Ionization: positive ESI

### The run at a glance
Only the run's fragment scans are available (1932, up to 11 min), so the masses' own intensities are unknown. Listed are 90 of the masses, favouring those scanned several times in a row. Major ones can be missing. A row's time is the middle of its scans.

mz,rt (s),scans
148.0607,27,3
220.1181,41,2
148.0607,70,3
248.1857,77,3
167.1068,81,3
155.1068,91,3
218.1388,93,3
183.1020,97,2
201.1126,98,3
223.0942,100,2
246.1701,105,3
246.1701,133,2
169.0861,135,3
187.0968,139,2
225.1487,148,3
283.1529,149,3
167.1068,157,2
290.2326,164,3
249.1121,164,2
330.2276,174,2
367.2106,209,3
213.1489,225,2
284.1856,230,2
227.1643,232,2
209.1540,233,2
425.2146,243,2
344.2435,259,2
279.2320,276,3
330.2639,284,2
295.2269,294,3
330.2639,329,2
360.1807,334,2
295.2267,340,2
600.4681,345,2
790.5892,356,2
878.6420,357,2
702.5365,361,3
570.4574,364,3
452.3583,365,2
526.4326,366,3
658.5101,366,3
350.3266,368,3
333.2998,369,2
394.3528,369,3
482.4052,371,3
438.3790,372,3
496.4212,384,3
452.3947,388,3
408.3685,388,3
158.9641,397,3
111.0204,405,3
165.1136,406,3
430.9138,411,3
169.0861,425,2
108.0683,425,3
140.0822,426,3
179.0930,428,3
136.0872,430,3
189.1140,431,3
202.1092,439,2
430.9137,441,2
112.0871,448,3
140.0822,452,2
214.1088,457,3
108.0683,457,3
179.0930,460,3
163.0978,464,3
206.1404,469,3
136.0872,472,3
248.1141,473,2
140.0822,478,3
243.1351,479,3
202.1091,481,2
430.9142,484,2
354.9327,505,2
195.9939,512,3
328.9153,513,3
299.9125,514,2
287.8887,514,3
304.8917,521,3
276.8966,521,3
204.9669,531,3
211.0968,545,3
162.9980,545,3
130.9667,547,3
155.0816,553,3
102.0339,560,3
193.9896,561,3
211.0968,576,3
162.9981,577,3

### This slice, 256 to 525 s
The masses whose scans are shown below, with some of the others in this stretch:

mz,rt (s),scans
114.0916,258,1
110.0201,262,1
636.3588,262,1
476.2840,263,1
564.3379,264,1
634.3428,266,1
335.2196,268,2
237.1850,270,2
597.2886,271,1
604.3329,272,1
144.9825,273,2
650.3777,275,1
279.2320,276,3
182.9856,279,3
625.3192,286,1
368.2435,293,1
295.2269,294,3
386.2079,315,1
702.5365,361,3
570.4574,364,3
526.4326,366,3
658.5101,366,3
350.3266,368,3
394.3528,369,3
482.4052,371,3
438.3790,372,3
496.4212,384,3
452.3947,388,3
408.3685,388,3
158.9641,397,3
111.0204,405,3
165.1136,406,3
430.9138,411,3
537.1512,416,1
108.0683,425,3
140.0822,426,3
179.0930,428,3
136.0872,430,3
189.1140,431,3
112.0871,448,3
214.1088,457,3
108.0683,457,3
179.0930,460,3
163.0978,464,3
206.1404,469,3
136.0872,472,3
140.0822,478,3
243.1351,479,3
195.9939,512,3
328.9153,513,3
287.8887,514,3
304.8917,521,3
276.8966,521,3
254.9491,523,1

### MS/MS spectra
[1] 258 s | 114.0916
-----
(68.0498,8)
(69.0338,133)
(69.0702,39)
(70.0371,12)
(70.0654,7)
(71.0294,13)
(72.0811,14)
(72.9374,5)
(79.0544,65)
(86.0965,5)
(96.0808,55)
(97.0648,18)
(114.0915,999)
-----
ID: Likely Caprolactam, OC1=NCCCCC1 (C6H11NO, [M+H]+). Confidence 0.75.
Annotated peaks:
  68.0498 C4H6N+ loss of C2H6O
  69.0338 C4H5O+ loss of C2H7N
  69.0702 C5H9+ loss of CH3NO
  70.0654 C4H8N+ loss of C2H4O
  72.0811 C4H10N+ loss of C2H2O
  79.0544 C6H7+ loss of H2O + NH3
  86.0965 C5H12N+ loss of CO
  96.0808 C6H10N+ loss of H2O
  97.0648 C6H9O+ loss of NH3
  114.0915 precursor
Structure candidates, most likely first:
  Caprolactam, OC1=NCCCCC1 as [M+H]+ (0.75)
  Aminocaproic acid, NCCCCCC(=O)O as [M+H-H2O]+ (0.08)
  something else (0.17)

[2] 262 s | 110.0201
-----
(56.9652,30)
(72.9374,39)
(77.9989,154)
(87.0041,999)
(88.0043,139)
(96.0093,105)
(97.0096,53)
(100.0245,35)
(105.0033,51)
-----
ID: Likely inorganic or metal-containing ion. A better scan would help confirm this. Confidence 0.89.

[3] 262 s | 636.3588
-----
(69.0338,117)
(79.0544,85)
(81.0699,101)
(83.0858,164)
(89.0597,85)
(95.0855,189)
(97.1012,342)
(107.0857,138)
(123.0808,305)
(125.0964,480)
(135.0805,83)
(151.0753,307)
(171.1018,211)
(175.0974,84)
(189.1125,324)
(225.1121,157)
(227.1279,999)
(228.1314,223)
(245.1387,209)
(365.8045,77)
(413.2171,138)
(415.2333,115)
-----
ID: C30H54NO13+; most likely C30H50O13 as [M+NH4]+. No structure assigned. Confidence 0.83.
Annotated peaks:
  69.0338 C4H5O+
  79.0544 C6H7+
  81.0699 C6H9+
  83.0858 C6H11+
  89.0597 C4H9O2+
  95.0855 C7H11+
  97.1012 C7H13+
  107.0857 C8H11+
  123.0808 C8H11O+
  125.0964 C8H13O+
  135.0805 C9H11O+
  151.0753 C9H11O2+
  171.1018 C9H15O3+
  175.0974 C8H15O4+
  189.1125 C9H17O4+
  225.1121 C12H17O4+
  227.1279 C12H19O4+
  245.1387 C12H21O5+
  413.2171 C21H33O8+
  415.2333 C21H35O8+

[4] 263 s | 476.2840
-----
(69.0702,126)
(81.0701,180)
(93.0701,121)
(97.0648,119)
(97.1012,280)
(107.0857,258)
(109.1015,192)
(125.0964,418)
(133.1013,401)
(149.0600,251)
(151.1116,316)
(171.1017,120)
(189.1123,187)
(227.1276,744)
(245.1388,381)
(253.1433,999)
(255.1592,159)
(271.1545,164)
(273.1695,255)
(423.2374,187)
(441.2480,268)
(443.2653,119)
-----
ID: Losses from the precursor: H2O + NH3 to 441.2480. Small ions: 171.1017 C9H15O3+, 151.1116 C10H15O+, 133.1013 C10H13+, 125.0964 C8H13O+, 109.1015 C8H13+, 107.0857 C8H11+, 97.1012 C7H13+, 97.0648 C6H9O+, 93.0701 C7H9+, 81.0701 C6H9+, 69.0702 C5H9+.

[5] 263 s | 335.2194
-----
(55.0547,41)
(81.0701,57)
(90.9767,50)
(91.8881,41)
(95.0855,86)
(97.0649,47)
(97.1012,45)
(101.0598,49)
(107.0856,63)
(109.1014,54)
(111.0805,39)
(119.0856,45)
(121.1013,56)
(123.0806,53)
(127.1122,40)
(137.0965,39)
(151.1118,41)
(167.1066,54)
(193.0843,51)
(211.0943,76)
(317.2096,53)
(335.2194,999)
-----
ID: Ion formula probably C18H32NaO4+. Confidence 0.59.
Annotated peaks:
  55.0547 C4H7+
  81.0701 C6H9+
  95.0855 C7H11+
  97.0649 C6H9O+
  97.1012 C7H13+
  101.0598 C5H9O2+
  107.0856 C8H11+
  109.1014 C8H13+
  111.0805 C7H11O+
  119.0856 C9H11+
  121.1013 C9H13+
  123.0806 C8H11O+
  127.1122 C8H15O+
  137.0965 C9H13O+
  151.1118 C10H15O+
  167.1066 C10H15O2+
  193.0843 C9H14NaO3+
  211.0943 C9H16NaO4+
  317.2096 C18H30NaO3+ loss of H2O
  335.2194 precursor
Structure candidates for C18H32O4 [M+Na]+, most likely first:
  CCCCCC1OC1CC1OC1CCCCCCCC(=O)O (0.14)
  something else (0.86)

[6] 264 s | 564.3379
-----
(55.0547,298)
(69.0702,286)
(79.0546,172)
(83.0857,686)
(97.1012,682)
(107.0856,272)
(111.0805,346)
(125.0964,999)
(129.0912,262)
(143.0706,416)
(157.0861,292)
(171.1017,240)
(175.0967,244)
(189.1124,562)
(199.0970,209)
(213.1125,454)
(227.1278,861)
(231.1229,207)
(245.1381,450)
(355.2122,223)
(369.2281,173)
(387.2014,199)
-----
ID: Ion formula probably C27H50NO11+.
Annotated peaks:
  55.0547 C4H7+
  69.0702 C5H9+
  79.0546 C6H7+
  83.0857 C6H11+
  97.1012 C7H13+
  107.0856 C8H11+
  111.0805 C7H11O+
  125.0964 C8H13O+
  129.0912 C7H13O2+
  143.0706 C7H11O3+
  157.0861 C8H13O3+
  171.1017 C9H15O3+
  175.0967 C8H15O4+
  189.1124 C9H17O4+
  199.0970 C10H15O4+
  213.1125 C11H17O4+
  227.1278 C12H19O4+
  231.1229 C11H19O5+
  245.1381 C12H21O5+
  355.2122 C19H31O6+
  369.2281 C20H33O6+
  387.2014 C19H31O8+

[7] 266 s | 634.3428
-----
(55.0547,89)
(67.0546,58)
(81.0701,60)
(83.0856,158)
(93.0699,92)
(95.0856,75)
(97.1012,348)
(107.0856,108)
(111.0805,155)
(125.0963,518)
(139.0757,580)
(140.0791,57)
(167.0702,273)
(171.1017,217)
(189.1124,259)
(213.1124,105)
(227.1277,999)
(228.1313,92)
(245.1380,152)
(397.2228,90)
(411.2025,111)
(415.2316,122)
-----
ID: Small ions: 171.1017 C9H15O3+, 139.0757 C8H11O2+, 125.0963 C8H13O+, 111.0805 C7H11O+, 107.0856 C8H11+, 97.1012 C7H13+, 95.0856 C7H11+, 93.0699 C7H9+, 83.0856 C6H11+, 81.0701 C6H9+, 67.0546 C5H7+, 55.0547 C4H7+.

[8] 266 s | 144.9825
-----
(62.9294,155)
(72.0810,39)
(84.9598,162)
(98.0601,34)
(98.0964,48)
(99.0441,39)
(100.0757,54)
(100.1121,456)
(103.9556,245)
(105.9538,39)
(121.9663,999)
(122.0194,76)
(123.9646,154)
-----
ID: Likely inorganic or metal-containing ion. A better scan would help confirm this. Confidence 0.78.

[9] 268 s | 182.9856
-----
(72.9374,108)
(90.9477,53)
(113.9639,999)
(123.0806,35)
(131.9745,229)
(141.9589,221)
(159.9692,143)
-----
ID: Likely inorganic or metal-containing ion. Confidence 0.80.

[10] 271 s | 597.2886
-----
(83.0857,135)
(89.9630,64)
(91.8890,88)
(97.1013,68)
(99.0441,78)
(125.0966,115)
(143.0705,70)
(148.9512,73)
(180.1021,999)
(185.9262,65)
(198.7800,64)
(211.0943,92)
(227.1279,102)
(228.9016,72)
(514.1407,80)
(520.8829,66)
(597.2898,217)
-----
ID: Ion formula C28H46NaO12+; adduct and structure open. This ion alone may not settle the call. Some main peaks are unassigned, so the spectrum may be mixed.

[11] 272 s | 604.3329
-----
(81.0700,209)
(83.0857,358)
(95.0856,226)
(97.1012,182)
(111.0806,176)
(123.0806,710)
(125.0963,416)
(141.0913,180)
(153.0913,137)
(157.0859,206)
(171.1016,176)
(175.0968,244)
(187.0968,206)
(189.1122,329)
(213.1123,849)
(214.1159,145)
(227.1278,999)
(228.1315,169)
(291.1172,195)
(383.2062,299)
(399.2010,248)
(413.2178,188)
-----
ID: Formula candidates: C29H50NO12+, score 0.81. If C29H50NO12+: fragments: 413.2178 C21H33O8+, 399.2010 C20H31O8+, 383.2062 C20H31O7+, 291.1172 C23H15+, 227.1278 C12H19O4+, 213.1123 C11H17O4+, 189.1122 C9H17O4+, 187.0968 C9H15O4+, 175.0968 C8H15O4+, 171.1016 C9H15O3+, 157.0859 C8H13O3+, 153.0913 C9H13O2+, 141.0913 C8H13O2+, 125.0963 C8H13O+, 123.0806 C8H11O+, 111.0806 C7H11O+, 97.1012 C7H13+, 95.0856 C7H11+, 83.0857 C6H11+, 81.0700 C6H9+.

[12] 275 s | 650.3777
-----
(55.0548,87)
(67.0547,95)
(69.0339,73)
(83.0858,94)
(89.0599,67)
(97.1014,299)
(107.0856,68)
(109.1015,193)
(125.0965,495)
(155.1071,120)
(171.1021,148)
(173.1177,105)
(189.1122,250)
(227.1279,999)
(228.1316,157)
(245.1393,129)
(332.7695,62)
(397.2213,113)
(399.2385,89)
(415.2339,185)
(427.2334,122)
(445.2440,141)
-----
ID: Ion formula probably C31H56NO13+.
Annotated peaks:
  55.0548 C4H7+
  67.0547 C5H7+
  69.0339 C4H5O+
  83.0858 C6H11+
  89.0599 C4H9O2+
  97.1014 C7H13+
  107.0856 C8H11+
  109.1015 C8H13+
  125.0965 C8H13O+
  155.1071 C9H15O2+
  171.1021 C9H15O3+
  173.1177 C9H17O3+
  189.1122 C9H17O4+
  227.1279 C12H19O4+
  245.1393 C12H21O5+
  399.2385 C21H35O7+
  415.2339 C21H35O8+
  427.2334 C22H35O8+
  445.2440 C22H37O9+

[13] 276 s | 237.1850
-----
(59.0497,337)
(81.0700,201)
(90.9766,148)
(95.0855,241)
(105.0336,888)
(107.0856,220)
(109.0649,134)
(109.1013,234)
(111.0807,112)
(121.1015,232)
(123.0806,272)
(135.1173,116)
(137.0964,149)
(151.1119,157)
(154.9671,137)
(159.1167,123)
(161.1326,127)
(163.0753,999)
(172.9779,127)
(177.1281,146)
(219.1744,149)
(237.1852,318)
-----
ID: C15H25O2+; most likely C15H24O2 as [M+H]+. No structure assigned. Confidence 0.80.
Annotated peaks:
  59.0497 C3H7O+
  81.0700 C6H9+
  95.0855 C7H11+
  105.0336 C7H5O+
  107.0856 C8H11+
  109.0649 C7H9O+
  109.1013 C8H13+
  111.0807 C7H11O+
  121.1015 C9H13+
  123.0806 C8H11O+
  135.1173 C10H15+
  137.0964 C9H13O+
  151.1119 C10H15O+ loss of C5H10O
  159.1167 C12H15+
  161.1326 C12H17+ loss of C3H8O2
  177.1281 C12H17O+ loss of C3H8O
  219.1744 C15H23O+ loss of H2O
  237.1852 precursor

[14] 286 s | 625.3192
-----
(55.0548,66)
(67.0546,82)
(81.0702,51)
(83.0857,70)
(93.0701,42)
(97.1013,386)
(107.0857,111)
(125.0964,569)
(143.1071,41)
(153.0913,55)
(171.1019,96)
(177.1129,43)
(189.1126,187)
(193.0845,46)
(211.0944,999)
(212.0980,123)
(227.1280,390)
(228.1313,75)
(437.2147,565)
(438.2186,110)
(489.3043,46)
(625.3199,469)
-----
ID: Ion formula probably C30H50NaO12+.
Annotated peaks:
  55.0548 C4H7+
  67.0546 C5H7+
  81.0702 C6H9+
  83.0857 C6H11+
  93.0701 C7H9+
  97.1013 C7H13+
  107.0857 C8H11+
  125.0964 C8H13O+
  143.1071 C8H15O2+
  153.0913 C9H13O2+
  171.1019 C9H15O3+
  177.1129 C8H17O4+
  189.1126 C9H17O4+
  193.0845 C9H14NaO3+
  211.0944 C9H16NaO4+
  227.1280 C12H19O4+
  437.2147 C21H34NaO8+
  489.3043 C23H46NaO9+
  625.3199 precursor

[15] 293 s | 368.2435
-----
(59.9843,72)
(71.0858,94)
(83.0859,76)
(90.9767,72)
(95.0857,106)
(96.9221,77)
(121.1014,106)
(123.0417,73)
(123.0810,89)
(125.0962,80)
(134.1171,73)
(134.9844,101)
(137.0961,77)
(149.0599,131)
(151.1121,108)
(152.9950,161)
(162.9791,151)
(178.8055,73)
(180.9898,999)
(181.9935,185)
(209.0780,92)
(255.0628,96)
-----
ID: Ion formula probably C20H34NO5+. Some main peaks are unassigned, so the spectrum may be mixed.

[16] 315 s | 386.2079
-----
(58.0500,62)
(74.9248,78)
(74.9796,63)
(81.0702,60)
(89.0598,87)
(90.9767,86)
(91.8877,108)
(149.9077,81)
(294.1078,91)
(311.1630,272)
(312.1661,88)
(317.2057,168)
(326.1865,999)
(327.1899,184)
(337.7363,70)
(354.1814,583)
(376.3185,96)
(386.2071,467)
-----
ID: C21H28N3O4+; most likely C21H27N3O4 as [M+H]+. No structure assigned. Confidence 0.79.
Annotated peaks:
  81.0702 C6H9+
  311.1630 C18H21N3O2+•
  326.1865 C19H24N3O2+ loss of C2H4O2
  354.1814 C20H24N3O3+ loss of CH4O
  386.2071 precursor

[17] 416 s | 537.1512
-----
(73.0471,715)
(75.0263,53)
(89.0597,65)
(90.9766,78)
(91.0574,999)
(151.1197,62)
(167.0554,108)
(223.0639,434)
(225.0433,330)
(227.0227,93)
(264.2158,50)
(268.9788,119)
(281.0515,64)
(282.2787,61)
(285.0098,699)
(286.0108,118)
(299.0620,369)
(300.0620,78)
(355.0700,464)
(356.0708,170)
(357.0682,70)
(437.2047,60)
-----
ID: Likely siloxane background ion. Confidence 0.95.

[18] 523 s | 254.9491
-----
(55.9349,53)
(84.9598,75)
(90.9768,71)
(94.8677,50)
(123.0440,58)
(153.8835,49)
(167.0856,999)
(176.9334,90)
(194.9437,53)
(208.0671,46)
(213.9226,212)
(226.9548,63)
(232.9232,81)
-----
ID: Likely inorganic or metal-containing ion. Confidence 0.80.

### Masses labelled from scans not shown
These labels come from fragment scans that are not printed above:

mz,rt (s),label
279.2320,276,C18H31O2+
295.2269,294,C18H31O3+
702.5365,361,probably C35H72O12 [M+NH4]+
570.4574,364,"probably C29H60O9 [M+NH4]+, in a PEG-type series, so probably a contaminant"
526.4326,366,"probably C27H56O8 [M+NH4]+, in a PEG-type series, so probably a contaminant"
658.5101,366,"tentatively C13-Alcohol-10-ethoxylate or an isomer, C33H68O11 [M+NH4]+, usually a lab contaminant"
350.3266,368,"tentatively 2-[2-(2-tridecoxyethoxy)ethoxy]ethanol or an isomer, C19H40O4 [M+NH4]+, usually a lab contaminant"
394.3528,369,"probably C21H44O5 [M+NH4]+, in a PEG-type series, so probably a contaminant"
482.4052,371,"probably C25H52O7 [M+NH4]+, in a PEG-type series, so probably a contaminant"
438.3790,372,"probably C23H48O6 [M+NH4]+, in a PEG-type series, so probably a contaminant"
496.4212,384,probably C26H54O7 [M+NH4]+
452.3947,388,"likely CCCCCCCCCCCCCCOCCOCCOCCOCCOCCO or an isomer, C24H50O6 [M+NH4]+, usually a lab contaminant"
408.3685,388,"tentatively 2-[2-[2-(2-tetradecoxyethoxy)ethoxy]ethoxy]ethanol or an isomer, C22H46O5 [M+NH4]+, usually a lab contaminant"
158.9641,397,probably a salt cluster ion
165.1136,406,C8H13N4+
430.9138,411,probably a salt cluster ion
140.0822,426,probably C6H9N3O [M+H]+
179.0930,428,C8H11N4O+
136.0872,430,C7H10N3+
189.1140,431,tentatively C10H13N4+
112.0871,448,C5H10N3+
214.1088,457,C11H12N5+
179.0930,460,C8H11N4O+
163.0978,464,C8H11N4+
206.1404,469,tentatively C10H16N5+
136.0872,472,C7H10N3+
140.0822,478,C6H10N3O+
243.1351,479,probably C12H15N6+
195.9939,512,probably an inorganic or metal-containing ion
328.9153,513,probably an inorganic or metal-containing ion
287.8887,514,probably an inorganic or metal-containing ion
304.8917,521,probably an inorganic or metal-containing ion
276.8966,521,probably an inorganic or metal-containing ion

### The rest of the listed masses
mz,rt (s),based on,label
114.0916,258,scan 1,"likely Caprolactam, C6H11NO [M+H]+, usually a lab contaminant"
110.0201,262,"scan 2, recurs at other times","probably an inorganic or metal-containing ion (perhaps background, or a peak's tail)"
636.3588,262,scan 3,probably C30H50O13 [M+NH4]+
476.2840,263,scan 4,unlabelled
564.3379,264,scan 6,tentatively C27H50NO11+
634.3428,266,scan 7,unlabelled
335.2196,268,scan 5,tentatively C18H32NaO4+
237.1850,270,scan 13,probably C15H24O2 [M+H]+
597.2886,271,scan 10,probably C28H46NaO12+ (the spectrum may be mixed)
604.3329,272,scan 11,unlabelled
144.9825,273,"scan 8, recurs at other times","probably an inorganic or metal-containing ion (perhaps background, or a peak's tail)"
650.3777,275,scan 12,tentatively C31H56NO13+
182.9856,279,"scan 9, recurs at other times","probably an inorganic or metal-containing ion (perhaps background, or a peak's tail)"
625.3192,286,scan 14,tentatively C30H50NaO12+
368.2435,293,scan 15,tentatively C20H34NO5+ (the spectrum may be mixed)
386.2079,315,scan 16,probably C21H27N3O4 [M+H]+
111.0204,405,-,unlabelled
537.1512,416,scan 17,probably a siloxane background ion
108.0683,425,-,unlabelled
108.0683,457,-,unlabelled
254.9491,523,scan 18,probably an inorganic or metal-containing ion